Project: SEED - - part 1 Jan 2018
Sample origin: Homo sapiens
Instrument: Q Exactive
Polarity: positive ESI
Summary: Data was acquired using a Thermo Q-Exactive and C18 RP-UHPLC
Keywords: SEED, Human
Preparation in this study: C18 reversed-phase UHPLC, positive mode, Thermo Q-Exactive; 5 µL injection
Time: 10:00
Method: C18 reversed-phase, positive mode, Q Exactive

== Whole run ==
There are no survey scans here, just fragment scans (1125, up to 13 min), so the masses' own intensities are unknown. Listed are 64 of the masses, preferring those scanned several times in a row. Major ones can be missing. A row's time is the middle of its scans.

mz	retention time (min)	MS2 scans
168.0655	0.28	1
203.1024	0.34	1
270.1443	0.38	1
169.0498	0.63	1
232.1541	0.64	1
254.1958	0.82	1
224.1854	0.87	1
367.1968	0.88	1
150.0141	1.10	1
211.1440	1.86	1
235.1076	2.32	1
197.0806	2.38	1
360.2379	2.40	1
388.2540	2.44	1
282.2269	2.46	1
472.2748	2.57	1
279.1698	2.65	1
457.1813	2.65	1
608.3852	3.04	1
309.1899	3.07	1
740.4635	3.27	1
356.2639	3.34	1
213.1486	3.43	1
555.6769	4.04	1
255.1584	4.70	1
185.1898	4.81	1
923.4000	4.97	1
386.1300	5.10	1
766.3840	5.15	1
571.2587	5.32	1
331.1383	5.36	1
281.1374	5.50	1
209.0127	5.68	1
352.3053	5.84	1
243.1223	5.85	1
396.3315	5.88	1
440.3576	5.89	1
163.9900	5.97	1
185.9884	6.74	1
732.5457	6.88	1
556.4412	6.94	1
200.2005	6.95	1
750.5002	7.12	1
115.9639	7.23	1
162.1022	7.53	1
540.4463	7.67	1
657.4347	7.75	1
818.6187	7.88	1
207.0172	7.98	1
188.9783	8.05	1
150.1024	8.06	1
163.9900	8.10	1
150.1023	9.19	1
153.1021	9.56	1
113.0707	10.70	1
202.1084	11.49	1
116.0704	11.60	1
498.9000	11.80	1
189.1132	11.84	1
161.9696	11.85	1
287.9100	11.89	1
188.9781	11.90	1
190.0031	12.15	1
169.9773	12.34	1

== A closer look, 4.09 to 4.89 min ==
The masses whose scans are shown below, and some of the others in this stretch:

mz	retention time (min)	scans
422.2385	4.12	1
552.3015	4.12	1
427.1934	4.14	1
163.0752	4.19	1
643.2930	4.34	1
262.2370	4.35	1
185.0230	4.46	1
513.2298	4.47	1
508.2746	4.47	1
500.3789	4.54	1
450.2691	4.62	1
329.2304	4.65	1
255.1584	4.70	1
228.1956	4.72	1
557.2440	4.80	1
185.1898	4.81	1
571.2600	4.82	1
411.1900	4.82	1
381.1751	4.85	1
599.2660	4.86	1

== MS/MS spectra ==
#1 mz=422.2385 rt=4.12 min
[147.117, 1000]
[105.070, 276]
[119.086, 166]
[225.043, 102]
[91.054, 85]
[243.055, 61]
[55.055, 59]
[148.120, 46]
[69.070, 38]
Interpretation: Likely formula C19H32O9 ([M+NH4]+, ion C19H36NO9+). Estimated probability 0.85.
Fragment ions: 55.055 C4H7+; 91.054 C7H7+; 105.070 C8H9+; 119.086 C9H11+; 147.117 C11H15+

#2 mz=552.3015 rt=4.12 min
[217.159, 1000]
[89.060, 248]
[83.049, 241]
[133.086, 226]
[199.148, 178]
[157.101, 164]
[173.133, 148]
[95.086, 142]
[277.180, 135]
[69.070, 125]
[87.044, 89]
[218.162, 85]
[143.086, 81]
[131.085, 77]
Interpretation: Likely formula C25H42O12 ([M+NH4]+, ion C25H46NO12+). Estimated probability 0.80.
Fragment ions: 69.070 C5H9+; 83.049 C5H7O+; 87.044 C4H7O2+; 89.060 C4H9O2+; 95.086 C7H11+; 131.085 C10H11+; 133.086 C6H13O3+; 143.086 C11H11+; 157.101 C12H13+; 173.133 C13H17+; 199.148 C15H19+; 217.159 C15H21O+; 277.180 C17H25O3+

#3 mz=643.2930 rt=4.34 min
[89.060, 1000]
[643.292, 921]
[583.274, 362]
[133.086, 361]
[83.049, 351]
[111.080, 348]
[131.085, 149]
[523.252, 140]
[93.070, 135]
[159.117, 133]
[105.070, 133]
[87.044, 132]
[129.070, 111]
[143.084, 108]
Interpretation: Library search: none. No formula scored well. Losses from the precursor: C2H4O2 to 583.274. Small ions: 159.117 C12H15+, 131.085 C10H11+, 129.070 C10H9+, 105.070 C8H9+, 93.070 C7H9+, 89.060 C4H9O2+, 87.044 C4H7O2+, 83.049 C5H7O+. Commonly read as 89.060 (polyethylene glycol unit), though other structures fit.

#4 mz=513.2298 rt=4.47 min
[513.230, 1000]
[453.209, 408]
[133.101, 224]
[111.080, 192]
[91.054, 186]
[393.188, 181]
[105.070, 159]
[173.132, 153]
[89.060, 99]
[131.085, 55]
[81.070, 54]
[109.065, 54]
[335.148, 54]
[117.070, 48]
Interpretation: Ion formula probably C23H38NaO11+. Estimated probability 0.59.
Fragment ions: 81.070 C6H9+; 89.060 C4H9O2+; 91.054 C7H7+; 105.070 C8H9+; 109.065 C7H9O+; 111.080 C7H11O+; 117.070 C9H9+; 131.085 C10H11+; 133.101 C10H13+; 173.132 C13H17+; 335.148 C16H24NaO6+; 393.188 C19H30NaO7+; 453.209 C21H34NaO9+ loss of C2H4O2; 513.230 precursor

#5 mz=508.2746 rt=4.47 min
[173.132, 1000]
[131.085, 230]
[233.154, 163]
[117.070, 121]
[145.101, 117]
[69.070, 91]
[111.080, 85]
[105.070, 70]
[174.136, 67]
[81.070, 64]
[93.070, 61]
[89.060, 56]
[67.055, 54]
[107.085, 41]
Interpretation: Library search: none. Formula candidates: C23H42NO11+ 0.79. The first would be C23H38O11 as [M+NH4]+. If C23H42NO11+: assigned ions: 233.154 C15H21O2+, 173.132 C13H17+, 145.101 C11H13+, 131.085 C10H11+, 117.070 C9H9+, 111.080 C7H11O+, 107.085 C8H11+, 105.070 C8H9+, 93.070 C7H9+, 89.060 C4H9O2+, 81.070 C6H9+, 69.070 C5H9+, 67.055 C5H7+.

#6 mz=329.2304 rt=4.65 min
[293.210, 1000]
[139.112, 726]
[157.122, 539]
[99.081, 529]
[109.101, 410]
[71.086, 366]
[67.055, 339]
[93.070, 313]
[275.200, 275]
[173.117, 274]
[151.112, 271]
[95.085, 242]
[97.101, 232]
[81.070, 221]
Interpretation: Likely formula C18H32O5 ([M+H]+, ion C18H33O5+). Estimated probability 0.82.
Fragment ions: 67.055 C5H7+; 71.086 C5H11+; 81.070 C6H9+; 93.070 C7H9+; 95.085 C7H11+; 97.101 C7H13+; 99.081 C6H11O+; 109.101 C8H13+; 139.112 C9H15O+; 151.112 C10H15O+; 157.122 C9H17O2+; 173.117 C9H17O3+; 275.200 C18H27O2+ loss of 3 H2O; 293.210 C18H29O3+ loss of 2 H2O

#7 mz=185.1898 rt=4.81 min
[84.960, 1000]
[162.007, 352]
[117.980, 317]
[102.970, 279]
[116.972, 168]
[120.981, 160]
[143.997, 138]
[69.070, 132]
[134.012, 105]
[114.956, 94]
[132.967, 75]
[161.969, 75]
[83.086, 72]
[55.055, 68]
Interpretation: Composition C12H25O+; not identified further. Another ion of the same compound would help confirm this. Much of the strong signal is not assigned to this ion.

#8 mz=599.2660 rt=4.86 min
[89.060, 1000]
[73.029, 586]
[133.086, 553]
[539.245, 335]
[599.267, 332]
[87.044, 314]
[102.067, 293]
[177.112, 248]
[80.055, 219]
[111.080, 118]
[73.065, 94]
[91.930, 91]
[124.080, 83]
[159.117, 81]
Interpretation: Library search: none. No formula scored well. Losses from the precursor: C2H4O2 to 539.245. Small ions: 159.117 C12H15+, 89.060 C4H9O2+, 87.044 C4H7O2+, 73.065 C4H9O+, 73.029 C3H5O2+. Commonly read as 89.060 (polyethylene glycol unit), though other structures fit.

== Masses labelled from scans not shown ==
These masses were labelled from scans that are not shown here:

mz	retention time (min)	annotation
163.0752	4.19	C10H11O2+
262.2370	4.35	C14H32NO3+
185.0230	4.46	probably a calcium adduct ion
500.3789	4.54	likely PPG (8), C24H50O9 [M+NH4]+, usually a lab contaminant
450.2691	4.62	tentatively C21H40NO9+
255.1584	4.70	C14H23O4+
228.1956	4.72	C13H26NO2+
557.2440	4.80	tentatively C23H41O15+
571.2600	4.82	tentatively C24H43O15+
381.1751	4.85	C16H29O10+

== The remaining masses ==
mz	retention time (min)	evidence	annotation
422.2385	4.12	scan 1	probably C19H32O9 [M+NH4]+
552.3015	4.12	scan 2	probably C25H42O12 [M+NH4]+
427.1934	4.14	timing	probably [M+Na]+ of the molecule that gives 422.2385 (C19H32O9)
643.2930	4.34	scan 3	unassigned
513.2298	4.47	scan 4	tentatively C23H38NaO11+
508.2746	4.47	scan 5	unassigned
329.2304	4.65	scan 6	probably C18H32O5 [M+H]+
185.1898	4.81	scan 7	probably C12H25O+ (the spectrum may be mixed)
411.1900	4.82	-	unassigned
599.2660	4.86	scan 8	unassigned

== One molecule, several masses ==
- At 4.12 min, 2 masses probably come from one molecule, C19H32O9: 422.2385 [M+NH4]+ and 427.1934 [M+Na]+.